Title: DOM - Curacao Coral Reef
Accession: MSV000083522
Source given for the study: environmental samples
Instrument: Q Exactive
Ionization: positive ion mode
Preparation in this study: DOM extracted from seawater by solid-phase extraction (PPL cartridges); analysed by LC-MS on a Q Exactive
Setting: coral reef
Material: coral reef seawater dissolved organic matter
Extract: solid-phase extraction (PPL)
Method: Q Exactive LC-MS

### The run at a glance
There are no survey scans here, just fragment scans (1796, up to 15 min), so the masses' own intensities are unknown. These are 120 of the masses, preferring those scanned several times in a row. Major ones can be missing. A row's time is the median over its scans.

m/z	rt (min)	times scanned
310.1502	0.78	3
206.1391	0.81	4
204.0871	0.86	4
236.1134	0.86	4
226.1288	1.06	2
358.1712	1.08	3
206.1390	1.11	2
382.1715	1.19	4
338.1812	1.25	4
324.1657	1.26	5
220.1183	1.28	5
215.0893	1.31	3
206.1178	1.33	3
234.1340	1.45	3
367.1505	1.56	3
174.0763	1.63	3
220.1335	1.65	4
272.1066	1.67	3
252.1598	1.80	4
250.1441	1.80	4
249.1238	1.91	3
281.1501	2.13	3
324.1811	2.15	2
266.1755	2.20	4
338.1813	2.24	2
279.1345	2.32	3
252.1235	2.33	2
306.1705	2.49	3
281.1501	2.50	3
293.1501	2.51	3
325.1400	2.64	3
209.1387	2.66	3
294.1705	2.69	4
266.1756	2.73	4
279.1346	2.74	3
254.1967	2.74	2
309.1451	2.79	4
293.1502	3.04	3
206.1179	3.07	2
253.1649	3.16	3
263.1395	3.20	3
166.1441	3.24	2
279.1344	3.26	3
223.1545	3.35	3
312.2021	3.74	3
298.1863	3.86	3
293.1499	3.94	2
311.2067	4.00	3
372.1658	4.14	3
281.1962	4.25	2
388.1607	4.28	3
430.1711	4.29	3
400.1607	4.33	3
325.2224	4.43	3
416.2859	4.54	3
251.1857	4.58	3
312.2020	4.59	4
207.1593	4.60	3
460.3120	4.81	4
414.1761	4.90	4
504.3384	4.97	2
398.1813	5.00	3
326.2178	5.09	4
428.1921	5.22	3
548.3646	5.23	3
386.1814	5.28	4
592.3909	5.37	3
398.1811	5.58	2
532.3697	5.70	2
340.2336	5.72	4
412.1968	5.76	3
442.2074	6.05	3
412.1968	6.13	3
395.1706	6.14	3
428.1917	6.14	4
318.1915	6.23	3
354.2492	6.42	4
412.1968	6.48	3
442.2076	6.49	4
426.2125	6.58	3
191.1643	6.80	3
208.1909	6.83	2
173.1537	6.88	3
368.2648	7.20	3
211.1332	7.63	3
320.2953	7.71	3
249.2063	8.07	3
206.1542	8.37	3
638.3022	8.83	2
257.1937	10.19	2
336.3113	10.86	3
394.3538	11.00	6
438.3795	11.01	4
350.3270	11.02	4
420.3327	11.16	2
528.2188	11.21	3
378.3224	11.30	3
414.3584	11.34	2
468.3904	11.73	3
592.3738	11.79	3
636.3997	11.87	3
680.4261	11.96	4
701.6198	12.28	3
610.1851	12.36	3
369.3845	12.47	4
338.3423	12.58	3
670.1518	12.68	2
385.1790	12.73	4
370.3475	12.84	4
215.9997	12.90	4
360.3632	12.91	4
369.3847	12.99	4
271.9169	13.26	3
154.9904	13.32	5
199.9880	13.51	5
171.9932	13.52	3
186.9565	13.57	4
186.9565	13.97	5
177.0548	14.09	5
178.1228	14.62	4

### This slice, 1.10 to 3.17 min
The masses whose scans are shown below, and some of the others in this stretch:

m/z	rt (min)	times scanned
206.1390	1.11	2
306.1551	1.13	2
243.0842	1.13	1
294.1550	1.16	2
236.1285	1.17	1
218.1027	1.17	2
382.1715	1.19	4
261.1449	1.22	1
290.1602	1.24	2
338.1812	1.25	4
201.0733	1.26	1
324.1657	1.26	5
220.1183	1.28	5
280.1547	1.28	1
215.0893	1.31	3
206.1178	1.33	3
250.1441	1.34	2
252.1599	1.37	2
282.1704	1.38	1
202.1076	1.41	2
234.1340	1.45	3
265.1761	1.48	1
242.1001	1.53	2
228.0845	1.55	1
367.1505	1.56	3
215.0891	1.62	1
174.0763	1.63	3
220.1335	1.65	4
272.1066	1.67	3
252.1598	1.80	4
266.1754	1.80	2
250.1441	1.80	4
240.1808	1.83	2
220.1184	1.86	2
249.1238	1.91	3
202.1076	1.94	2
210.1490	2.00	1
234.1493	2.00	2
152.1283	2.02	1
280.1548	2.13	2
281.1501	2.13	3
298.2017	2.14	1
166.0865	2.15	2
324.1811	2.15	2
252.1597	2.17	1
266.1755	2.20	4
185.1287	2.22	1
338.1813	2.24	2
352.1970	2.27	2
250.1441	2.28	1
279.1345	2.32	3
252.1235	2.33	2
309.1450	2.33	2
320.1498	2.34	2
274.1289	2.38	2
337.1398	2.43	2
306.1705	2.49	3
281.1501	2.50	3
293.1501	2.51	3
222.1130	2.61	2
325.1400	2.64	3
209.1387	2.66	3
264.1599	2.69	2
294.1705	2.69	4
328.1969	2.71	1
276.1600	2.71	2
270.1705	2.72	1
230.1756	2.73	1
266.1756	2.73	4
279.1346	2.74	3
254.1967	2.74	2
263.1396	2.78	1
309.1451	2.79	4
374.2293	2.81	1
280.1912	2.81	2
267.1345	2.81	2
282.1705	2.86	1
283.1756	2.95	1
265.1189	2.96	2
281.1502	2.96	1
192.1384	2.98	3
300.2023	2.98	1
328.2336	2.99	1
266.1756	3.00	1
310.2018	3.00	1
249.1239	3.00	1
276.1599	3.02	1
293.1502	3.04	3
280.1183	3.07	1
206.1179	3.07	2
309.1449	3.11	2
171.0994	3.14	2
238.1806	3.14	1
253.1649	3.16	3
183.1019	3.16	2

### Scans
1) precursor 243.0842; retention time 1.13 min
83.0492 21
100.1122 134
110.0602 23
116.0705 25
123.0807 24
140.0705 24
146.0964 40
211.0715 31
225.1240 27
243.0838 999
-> Fragments with one fitting formula: 140.0705 C7H10NO2+, 110.0602 C6H8NO+, 83.0492 C5H7O+.

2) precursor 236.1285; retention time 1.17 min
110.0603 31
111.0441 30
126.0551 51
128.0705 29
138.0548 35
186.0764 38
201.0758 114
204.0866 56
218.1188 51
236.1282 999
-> Composition C13H18NO3+; not identified further. Confidence 0.97.
Peak formulas, by exact mass:
m/z 236.1282 precursor
m/z 138.0548 C7H8NO2+ (C6H10O lost)
m/z 128.0705 C6H10NO2+
m/z 126.0551 C6H8NO2+
m/z 111.0441 C6H7O2+
m/z 110.0603 C6H8NO+

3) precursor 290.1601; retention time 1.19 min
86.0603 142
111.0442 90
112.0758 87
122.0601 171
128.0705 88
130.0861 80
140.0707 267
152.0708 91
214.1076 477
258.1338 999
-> Ion C13H24NO6+, likely [M+H]+ of C13H23NO6; structure open. Confidence 0.87.
Peak formulas, by exact mass:
m/z 258.1338 C12H20NO5+ (CH4O lost)
m/z 214.1076 C10H16NO4+ (C3H8O2 lost)
m/z 152.0708 C8H10NO2+
m/z 140.0707 C7H10NO2+
m/z 130.0861 C6H12NO2+
m/z 128.0705 C6H10NO2+
m/z 122.0601 C7H8NO+
m/z 112.0758 C6H10NO+
m/z 111.0442 C6H7O2+
m/z 86.0603 C4H8NO+

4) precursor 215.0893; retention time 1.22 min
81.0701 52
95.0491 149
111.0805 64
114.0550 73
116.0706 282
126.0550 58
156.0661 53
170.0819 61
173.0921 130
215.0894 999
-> Ion C8H16NaO5+, likely [M+Na]+ of C8H16O5; structure open.

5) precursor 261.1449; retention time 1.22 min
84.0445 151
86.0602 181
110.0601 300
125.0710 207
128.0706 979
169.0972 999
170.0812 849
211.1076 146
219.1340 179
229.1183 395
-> Ion C11H21N2O5+, likely [M+H]+ of C11H20N2O5; structure open. Confidence 0.97.
Peak formulas, by exact mass:
m/z 229.1183 C10H17N2O4+ (CH4O lost)
m/z 219.1340 C9H19N2O4+ (C2H2O lost)
m/z 211.1076 C10H15N2O3+
m/z 170.0812 C8H12NO3+ (C3H9NO2 lost)
m/z 169.0972 C8H13N2O2+ (C3H8O3 lost)
m/z 128.0706 C6H10NO2+
m/z 125.0710 C6H9N2O+
m/z 110.0601 C6H8NO+
m/z 86.0602 C4H8NO+
m/z 84.0445 C4H6NO+

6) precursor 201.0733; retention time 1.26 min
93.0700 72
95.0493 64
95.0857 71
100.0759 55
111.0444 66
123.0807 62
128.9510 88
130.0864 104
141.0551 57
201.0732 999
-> No confident match or formula.

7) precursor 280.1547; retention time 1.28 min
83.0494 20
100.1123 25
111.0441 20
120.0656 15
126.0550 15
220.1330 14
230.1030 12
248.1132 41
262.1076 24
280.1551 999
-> Best ion formula, uncertain: C15H22NO4+. Confidence 0.69.
Peak formulas, by exact mass:
m/z 280.1551 precursor
m/z 220.1330 C13H18NO2+ (C2H4O2 lost)
m/z 126.0550 C6H8NO2+
m/z 120.0656 C4H10NO3+
m/z 111.0441 C6H7O2+
m/z 100.1123 C6H14N+
m/z 83.0494 C5H7O+

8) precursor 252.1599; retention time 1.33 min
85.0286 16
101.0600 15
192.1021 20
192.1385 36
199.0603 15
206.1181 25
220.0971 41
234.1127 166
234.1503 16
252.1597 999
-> Best ion formula, uncertain: C14H22NO3+.

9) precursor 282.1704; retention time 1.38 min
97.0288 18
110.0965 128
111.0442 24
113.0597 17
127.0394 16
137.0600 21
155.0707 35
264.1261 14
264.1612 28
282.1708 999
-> Composition C15H24NO4+; not identified further. Confidence 0.99.
Peak formulas, by exact mass:
m/z 282.1708 precursor
m/z 155.0707 C8H11O3+
m/z 137.0600 C8H9O2+
m/z 127.0394 C6H7O3+
m/z 113.0597 C6H9O2+
m/z 111.0442 C6H7O2+
m/z 110.0965 C7H12N+
m/z 97.0288 C5H5O2+

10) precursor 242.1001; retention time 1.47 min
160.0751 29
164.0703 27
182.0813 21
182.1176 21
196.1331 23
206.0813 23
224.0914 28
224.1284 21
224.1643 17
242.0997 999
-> Best ion formula, uncertain: C9H17NNaO5+. This scan alone may not settle the call.

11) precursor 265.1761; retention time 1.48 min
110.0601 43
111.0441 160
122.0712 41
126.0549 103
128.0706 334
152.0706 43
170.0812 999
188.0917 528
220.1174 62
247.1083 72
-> Ion C11H25N2O5+, likely [M+NH4]+ of C11H21NO5; structure open. Confidence 0.84.
Peak formulas, by exact mass:
m/z 220.1174 C9H18NO5+ (C2H7N lost)
m/z 188.0917 C8H14NO4+
m/z 170.0812 C8H12NO3+
m/z 152.0706 C8H10NO2+
m/z 128.0706 C6H10NO2+
m/z 126.0549 C6H8NO2+
m/z 111.0441 C6H7O2+
m/z 110.0601 C6H8NO+

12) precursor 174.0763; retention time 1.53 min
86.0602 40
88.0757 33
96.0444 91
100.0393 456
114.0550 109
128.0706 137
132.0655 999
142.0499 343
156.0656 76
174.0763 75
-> Ion C7H12NO4+, likely [M+H]+ of C7H11NO4; structure open. Confidence 0.90.
Peak formulas, by exact mass:
m/z 174.0763 precursor
m/z 156.0656 C7H10NO3+ (H2O lost)
m/z 142.0499 C6H8NO3+ (CH4O lost)
m/z 132.0655 C5H10NO3+ (C2H2O lost)
m/z 128.0706 C6H10NO2+ (CH2O2 lost)
m/z 114.0550 C5H8NO2+ (C2H4O2 lost)
m/z 100.0393 C4H6NO2+ (C3H6O2 lost)
m/z 96.0444 C5H6NO+ (C2H6O3 lost)

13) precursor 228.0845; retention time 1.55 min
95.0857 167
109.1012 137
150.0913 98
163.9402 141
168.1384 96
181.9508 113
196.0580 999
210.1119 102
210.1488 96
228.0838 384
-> Ion C8H15NNaO5+, likely [M+Na]+ of C8H15NO5; structure open. Confidence 0.71.
Peak formulas, by exact mass:
m/z 228.0838 precursor
m/z 196.0580 C7H11NNaO4+ (CH4O lost)
m/z 95.0857 C7H11+

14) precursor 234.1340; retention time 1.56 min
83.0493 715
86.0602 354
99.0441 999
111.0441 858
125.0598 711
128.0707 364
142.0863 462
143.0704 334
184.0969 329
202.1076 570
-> Tentatively N-(4-hydroxy-2,5-dimethoxy-6-methyloxan-3-yl)acetamide, COC1OC(C)C(OC)C(O)C1NC(C)=O or a related isomer (C10H19NO5, [M+H]+). Confidence 0.50. Likely class: Organooxygen compounds.
Peak formulas, by exact mass:
m/z 202.1076 C9H16NO4+ (CH4O lost)
m/z 184.0969 C9H14NO3+
m/z 143.0704 C7H11O3+ (C3H9NO2 lost)
m/z 142.0863 C7H12NO2+ (C3H8O3 lost)
m/z 128.0707 C6H10NO2+
m/z 125.0598 C7H9O2+
m/z 111.0441 C6H7O2+
m/z 99.0441 C5H7O2+
m/z 86.0602 C4H8NO+
m/z 83.0493 C5H7O+

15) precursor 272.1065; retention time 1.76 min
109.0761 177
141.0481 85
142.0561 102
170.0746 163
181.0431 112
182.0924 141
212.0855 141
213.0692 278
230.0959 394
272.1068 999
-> Ion C11H18N3O3S+, likely [M+H]+ of C11H17N3O3S; structure open. Confidence 0.99. Likely class: Carboxylic acids and derivatives.
Chance of each structure for C11H17N3O3S [M+H]+:
COC(=O)C(Cc1c(SC)ncn1C)NC(C)=O (in silico) (11%)
something else (89%)
Peak formulas, by exact mass:
m/z 272.1068 precursor
m/z 230.0959 C9H16N3O2S+ (C2H2O lost)
m/z 213.0692 C9H13N2O2S+ (C2H5NO lost)
m/z 212.0855 C9H14N3OS+ (C2H4O2 lost)
m/z 182.0924 C8H12N3O2+ (C3H6OS lost)
m/z 181.0431 C8H9N2OS+ (C3H9NO2 lost)
m/z 170.0746 C7H12N3S+
m/z 141.0481 C6H9N2S+
m/z 109.0761 C6H9N2+

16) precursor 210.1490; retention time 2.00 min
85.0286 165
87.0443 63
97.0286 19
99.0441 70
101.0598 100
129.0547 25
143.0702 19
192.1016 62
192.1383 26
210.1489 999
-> Composition C12H20NO2+; not identified further. Confidence 0.99.
Peak formulas, by exact mass:
m/z 210.1489 precursor
m/z 192.1383 C12H18NO+ (H2O lost)
m/z 101.0598 C5H9O2+
m/z 99.0441 C5H7O2+
m/z 97.0286 C5H5O2+
m/z 87.0443 C4H7O2+
m/z 85.0286 C4H5O2+

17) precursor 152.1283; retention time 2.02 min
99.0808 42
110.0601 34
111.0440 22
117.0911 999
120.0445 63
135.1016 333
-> Ion C6H18NO3+, likely [M+NH4]+ of C6H14O3; structure open. Confidence 0.98.
Chance of each structure for C6H14O3 [M+NH4]+:
Trimethylolpropane, CCC(CO)(CO)CO (25%)
1,1'-oxydi-2-propanol, CC(O)COCC(C)O (13%)
3-(3-hydroxypropoxy)propan-1-ol, OCCCOCCCO (3%)
something else (59%)
Peak formulas, by exact mass:
m/z 135.1016 C6H15O3+ (NH3 lost)
m/z 117.0911 C6H13O2+ (H2O + NH3 lost)
m/z 99.0808 C6H11O+ (2 H2O + NH3 lost)

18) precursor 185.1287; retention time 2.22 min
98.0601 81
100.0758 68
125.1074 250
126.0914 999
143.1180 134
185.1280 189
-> Composition C9H17N2O2+; not identified further. Confidence 1.00. Likely class: Pyrrolidines.
Peak formulas, by exact mass:
m/z 185.1280 precursor
m/z 143.1180 C7H15N2O+ (C2H2O lost)
m/z 126.0914 C7H12NO+ (C2H5NO lost)
m/z 125.1074 C7H13N2+ (C2H4O2 lost)
m/z 100.0758 C5H10NO+ (C4H7NO lost)
m/z 98.0601 C5H8NO+ (C4H9NO lost)

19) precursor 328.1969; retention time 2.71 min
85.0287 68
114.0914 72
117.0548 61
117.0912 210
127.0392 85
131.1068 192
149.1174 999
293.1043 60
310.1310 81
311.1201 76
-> Best ion formula, uncertain: C13H30NO8+. Confidence 0.64.
Peak formulas, by exact mass:
m/z 149.1174 C7H17O3+
m/z 131.1068 C7H15O2+
m/z 127.0392 C6H7O3+
m/z 117.0912 C6H13O2+
m/z 117.0548 C5H9O3+
m/z 85.0287 C4H5O2+

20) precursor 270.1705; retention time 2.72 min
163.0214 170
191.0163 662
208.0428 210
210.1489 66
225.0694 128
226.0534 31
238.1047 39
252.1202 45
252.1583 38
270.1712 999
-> Best ion formula, uncertain: C14H24NO4+. Much of the strong signal is not assigned to this ion.

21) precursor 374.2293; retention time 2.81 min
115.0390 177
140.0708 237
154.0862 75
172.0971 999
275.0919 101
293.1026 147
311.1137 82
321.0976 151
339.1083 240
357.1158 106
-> Fragments with one fitting formula: 172.0971 C8H14NO3+, 154.0862 C8H12NO2+, 140.0708 C7H10NO2+, 115.0390 C5H7O3+. Formula candidates: C17H32N3O6+, score 0.10.

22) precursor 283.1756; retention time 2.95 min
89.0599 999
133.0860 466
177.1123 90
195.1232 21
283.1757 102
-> [M+H]+, C12H26O7, C(COCCO)OCCOCCOCCOCCO, Hexaethylene glycol [level 2]. Belongs to Organic oxygen compounds > Organooxygen compounds.
Peak formulas, by exact mass:
m/z 283.1757 precursor
m/z 195.1232 C8H19O5+ (C4H8O2 lost)
m/z 177.1123 C8H17O4+
m/z 133.0860 C6H13O3+
m/z 89.0599 C4H9O2+

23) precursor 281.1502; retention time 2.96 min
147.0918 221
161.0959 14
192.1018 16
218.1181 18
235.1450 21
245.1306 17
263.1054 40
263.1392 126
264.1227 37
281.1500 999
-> Composition C14H21N2O4+; not identified further. Confidence 0.94.
Peak formulas, by exact mass:
m/z 281.1500 precursor
m/z 264.1227 C14H18NO4+ (NH3 lost)
m/z 263.1392 C14H19N2O3+ (H2O lost)
m/z 235.1450 C13H19N2O2+ (CH2O2 lost)
m/z 218.1181 C13H16NO2+ (CH5NO2 lost)
m/z 192.1018 C11H14NO2+ (C3H7NO2 lost)
m/z 161.0959 C11H13O+
m/z 147.0918 C9H11N2+

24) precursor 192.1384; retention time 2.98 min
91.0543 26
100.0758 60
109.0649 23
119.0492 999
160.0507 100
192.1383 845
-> Composition C12H18NO+; not identified further. Confidence 1.00. Likely class: Benzene and substituted derivatives.
Peak formulas, by exact mass:
m/z 192.1383 precursor
m/z 119.0492 C8H7O+ (C4H11N lost)
m/z 100.0758 C5H10NO+ (C7H8 lost)

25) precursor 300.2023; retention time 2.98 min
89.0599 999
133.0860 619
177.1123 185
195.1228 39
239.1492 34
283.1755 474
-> Appears at about the same time as scan 22, and the two masses fit one molecule, C12H26O7, as [M+H]+ there and [M+NH4]+ here. Best structure, with high confidence: Hexaethylene glycol, OCCOCCOCCOCCOCCOCCO (C12H26O7, [M+NH4]+). Confidence 0.95. Likely class: Organooxygen compounds.
Chance of each structure for C12H26O7 [M+NH4]+:
Hexaethylene glycol, OCCOCCOCCOCCOCCOCCO (95%)
something else (5%)
Peak formulas, by exact mass:
m/z 283.1755 C12H27O7+ (NH3 lost)
m/z 133.0860 C6H13O3+
m/z 89.0599 C4H9O2+

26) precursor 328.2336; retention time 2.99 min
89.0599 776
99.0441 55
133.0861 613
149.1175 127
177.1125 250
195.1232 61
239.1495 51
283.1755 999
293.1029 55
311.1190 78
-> Ion C14H34NO7+, likely [M+NH4]+ of C14H30O7; structure open. Confidence 0.97. Likely class: Organooxygen compounds.
Peak formulas, by exact mass:
m/z 283.1755 C12H27O7+ (C2H7N lost)
m/z 239.1495 C10H23O6+ (C4H11NO lost)
m/z 195.1232 C8H19O5+
m/z 177.1125 C8H17O4+
m/z 149.1175 C7H17O3+
m/z 133.0861 C6H13O3+
m/z 99.0441 C5H7O2+
m/z 89.0599 C4H9O2+

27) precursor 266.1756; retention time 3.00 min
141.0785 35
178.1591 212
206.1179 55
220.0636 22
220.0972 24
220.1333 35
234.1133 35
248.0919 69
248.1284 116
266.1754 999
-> Composition C15H24NO3+; not identified further. Confidence 0.98.
Peak formulas, by exact mass:
m/z 266.1754 precursor
m/z 220.1333 C13H18NO2+ (C2H6O lost)
m/z 206.1179 C12H16NO2+ (C3H8O lost)
m/z 178.1591 C12H20N+ (C3H4O3 lost)

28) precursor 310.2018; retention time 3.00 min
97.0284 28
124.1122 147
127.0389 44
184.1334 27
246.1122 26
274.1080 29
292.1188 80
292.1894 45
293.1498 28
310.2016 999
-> Best ion formula, uncertain: C17H28NO4+. This ion alone may not settle the call.

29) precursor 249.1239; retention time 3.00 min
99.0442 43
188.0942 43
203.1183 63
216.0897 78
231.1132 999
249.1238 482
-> Ion C13H17N2O3+, likely [M+H]+ of C13H16N2O3; structure open. Confidence 0.74.
Chance of each structure for C13H16N2O3 [M+H]+:
CC1=C(N2CC2)C(=O)C(CCO)=C(N2CC2)C1=O (7%)
Cc1c(CO)c2c(n1C)C(=O)C=C(N(C)C)C2=O (7%)
something else (86%)
Peak formulas, by exact mass:
m/z 249.1238 precursor
m/z 231.1132 C13H15N2O2+ (H2O lost)
m/z 203.1183 C12H15N2O+ (CH2O2 lost)
m/z 99.0442 C5H7O2+

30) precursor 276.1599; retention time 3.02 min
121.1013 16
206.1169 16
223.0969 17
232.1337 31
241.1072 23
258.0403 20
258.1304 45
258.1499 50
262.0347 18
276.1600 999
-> Composition C16H22NO3+; not identified further. Confidence 0.98.
Peak formulas, by exact mass:
m/z 276.1600 precursor
m/z 258.1499 C16H20NO2+ (H2O lost)
m/z 232.1337 C14H18NO2+ (C2H4O lost)
m/z 206.1169 C12H16NO2+ (C4H6O lost)
m/z 121.1013 C9H13+

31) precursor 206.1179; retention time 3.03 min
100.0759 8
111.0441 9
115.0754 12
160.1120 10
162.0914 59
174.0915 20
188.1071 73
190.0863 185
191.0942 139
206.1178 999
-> Composition C12H16NO2+; not identified further. Confidence 1.00.
Peak formulas, by exact mass:
m/z 206.1178 precursor
m/z 191.0942 C11H13NO2+•
m/z 190.0863 C11H12NO2+ (CH4 lost)
m/z 188.1071 C12H14NO+ (H2O lost)
m/z 174.0915 C11H12NO+ (CH4O lost)
m/z 162.0914 C10H12NO+ (C2H4O lost)
m/z 160.1120 C11H14N+ (CH2O2 lost)
m/z 115.0754 C6H11O2+ (C6H5N lost)
m/z 111.0441 C6H7O2+ (C6H9N lost)
m/z 100.0759 C5H10NO+

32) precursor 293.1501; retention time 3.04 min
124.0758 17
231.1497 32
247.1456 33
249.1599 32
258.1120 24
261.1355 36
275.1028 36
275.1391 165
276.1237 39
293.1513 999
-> Composition C15H21N2O4+; not identified further. Confidence 1.00.
Peak formulas, by exact mass:
m/z 293.1513 precursor
m/z 276.1237 C15H18NO4+ (NH3 lost)
m/z 275.1391 C15H19N2O3+ (H2O lost)
m/z 258.1120 C15H16NO3+ (H2O + NH3 lost)
m/z 249.1599 C14H21N2O2+ (CO2 lost)
m/z 231.1497 C14H19N2O+ (CH2O3 lost)
m/z 124.0758 C7H10NO+

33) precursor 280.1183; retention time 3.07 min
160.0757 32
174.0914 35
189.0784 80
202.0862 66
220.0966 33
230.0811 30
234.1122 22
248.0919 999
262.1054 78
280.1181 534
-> Composition C14H18NO5+; not identified further. Confidence 1.00.
Peak formulas, by exact mass:
m/z 280.1181 precursor
m/z 248.0919 C13H14NO4+ (CH4O lost)
m/z 202.0862 C12H12NO2+ (C2H6O3 lost)

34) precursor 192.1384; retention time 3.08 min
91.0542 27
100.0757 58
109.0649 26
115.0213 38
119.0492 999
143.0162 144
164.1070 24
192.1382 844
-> Composition C12H18NO+; not identified further. Confidence 1.00. Likely class: Benzene and substituted derivatives.
Peak formulas, by exact mass:
m/z 192.1382 precursor
m/z 119.0492 C8H7O+ (C4H11N lost)
m/z 100.0757 C5H10NO+ (C7H8 lost)

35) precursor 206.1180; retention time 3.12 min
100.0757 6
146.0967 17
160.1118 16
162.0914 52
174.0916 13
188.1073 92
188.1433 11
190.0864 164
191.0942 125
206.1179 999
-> Composition C12H16NO2+; not identified further. Confidence 1.00.
Peak formulas, by exact mass:
m/z 206.1179 precursor
m/z 191.0942 C11H13NO2+•
m/z 190.0864 C11H12NO2+ (CH4 lost)
m/z 188.1073 C12H14NO+ (H2O lost)
m/z 174.0916 C11H12NO+ (CH4O lost)
m/z 162.0914 C10H12NO+ (C2H4O lost)
m/z 160.1118 C11H14N+ (CH2O2 lost)
m/z 146.0967 C10H12N+ (C2H4O2 lost)

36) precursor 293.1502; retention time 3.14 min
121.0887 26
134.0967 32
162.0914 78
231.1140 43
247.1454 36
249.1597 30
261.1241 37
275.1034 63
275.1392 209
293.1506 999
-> Composition C15H21N2O4+; not identified further. May be an in-source fragment. Confidence 1.00.
Peak formulas, by exact mass:
m/z 293.1506 precursor
m/z 275.1392 C15H19N2O3+ (H2O lost)
m/z 261.1241 C14H17N2O3+ (CH4O lost)
m/z 249.1597 C14H21N2O2+ (CO2 lost)
m/z 162.0914 C10H12NO+
m/z 134.0967 C9H12N+
m/z 121.0887 C8H11N+•

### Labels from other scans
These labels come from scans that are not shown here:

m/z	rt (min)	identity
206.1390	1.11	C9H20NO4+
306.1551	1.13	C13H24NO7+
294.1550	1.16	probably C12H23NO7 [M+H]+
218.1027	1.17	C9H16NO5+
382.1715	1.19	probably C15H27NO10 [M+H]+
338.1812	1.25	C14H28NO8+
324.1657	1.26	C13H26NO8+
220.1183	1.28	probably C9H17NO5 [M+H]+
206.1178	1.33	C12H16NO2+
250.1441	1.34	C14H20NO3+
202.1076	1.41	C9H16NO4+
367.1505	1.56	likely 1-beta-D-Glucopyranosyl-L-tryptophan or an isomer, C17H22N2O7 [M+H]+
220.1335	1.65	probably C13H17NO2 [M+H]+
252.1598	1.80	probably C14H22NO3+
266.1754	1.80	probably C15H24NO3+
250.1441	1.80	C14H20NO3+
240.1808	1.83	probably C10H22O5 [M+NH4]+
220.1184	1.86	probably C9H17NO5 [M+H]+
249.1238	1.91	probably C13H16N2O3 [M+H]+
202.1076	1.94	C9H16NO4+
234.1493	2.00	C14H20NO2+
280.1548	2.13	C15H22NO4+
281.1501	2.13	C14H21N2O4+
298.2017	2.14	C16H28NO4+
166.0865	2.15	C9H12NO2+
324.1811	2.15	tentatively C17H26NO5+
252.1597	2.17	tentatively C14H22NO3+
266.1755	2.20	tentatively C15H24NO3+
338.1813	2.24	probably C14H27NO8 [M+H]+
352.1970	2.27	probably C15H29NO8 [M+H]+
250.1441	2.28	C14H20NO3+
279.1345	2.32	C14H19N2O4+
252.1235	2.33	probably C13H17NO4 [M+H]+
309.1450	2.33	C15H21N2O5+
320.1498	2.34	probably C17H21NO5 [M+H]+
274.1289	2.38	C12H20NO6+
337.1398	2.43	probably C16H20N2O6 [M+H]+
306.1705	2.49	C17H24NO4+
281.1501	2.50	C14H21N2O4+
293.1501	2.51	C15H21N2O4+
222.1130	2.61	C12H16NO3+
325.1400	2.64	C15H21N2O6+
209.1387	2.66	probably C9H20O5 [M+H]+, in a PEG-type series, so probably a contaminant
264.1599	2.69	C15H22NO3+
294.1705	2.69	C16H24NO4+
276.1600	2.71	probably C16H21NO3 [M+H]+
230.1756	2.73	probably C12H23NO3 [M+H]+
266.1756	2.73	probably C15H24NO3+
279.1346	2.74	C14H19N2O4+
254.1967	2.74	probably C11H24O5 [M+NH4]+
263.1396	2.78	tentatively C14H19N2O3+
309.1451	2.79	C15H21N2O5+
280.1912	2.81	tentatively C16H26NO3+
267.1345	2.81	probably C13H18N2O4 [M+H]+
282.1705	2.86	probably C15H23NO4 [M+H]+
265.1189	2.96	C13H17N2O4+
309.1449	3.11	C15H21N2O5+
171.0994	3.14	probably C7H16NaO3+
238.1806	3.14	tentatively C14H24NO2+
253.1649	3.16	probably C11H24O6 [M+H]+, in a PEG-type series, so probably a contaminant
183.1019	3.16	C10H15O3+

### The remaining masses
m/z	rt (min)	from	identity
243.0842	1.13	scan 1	no label
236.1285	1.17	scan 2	C13H18NO3+
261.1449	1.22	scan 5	probably C11H20N2O5 [M+H]+
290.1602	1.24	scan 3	probably C13H23NO6 [M+H]+
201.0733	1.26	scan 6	no label
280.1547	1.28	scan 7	tentatively C15H22NO4+
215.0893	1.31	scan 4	probably C8H16O5 [M+Na]+
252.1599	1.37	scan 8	tentatively C14H22NO3+
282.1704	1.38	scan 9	C15H24NO4+
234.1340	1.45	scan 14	tentatively N-(4-hydroxy-2,5-dimethoxy-6-methyloxan-3-yl)acetamide or an isomer, C10H19NO5 [M+H]+
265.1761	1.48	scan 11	probably C11H21NO5 [M+NH4]+
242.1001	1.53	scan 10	tentatively C9H17NNaO5+
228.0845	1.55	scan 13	probably C8H15NO5 [M+Na]+
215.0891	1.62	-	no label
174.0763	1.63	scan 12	probably C7H11NO4 [M+H]+
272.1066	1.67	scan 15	probably C11H17N3O3S [M+H]+
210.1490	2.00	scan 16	C12H20NO2+
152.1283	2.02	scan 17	probably C6H14O3 [M+NH4]+
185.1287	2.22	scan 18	C9H17N2O2+
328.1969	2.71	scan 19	tentatively C13H30NO8+
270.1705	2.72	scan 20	tentatively C14H24NO4+ (the spectrum may be mixed)
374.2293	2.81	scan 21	no label
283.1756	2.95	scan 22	putatively Hexaethylene glycol, C12H26O7 [M+H]+, usually a lab contaminant
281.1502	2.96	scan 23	C14H21N2O4+
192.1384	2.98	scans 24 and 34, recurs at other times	C12H18NO+ (perhaps background, or a peak's tail)
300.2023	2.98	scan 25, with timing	probably [M+NH4]+ of the molecule that gives 283.1756 (putatively Hexaethylene glycol), usually a lab contaminant
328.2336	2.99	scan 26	probably C14H30O7 [M+NH4]+, in a PEG-type series, so probably a contaminant
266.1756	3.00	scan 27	C15H24NO3+
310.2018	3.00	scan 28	tentatively C17H28NO4+
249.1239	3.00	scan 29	probably C13H16N2O3 [M+H]+
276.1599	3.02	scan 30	C16H22NO3+
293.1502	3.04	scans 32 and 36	C15H21N2O4+
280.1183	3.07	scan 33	C14H18NO5+
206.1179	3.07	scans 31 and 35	C12H16NO2+

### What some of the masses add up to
- At 2.95 min, 2 masses probably come from one molecule, putatively Hexaethylene glycol (C12H26O7), usually a lab contaminant: 283.1756 [M+H]+ and 300.2023 [M+NH4]+.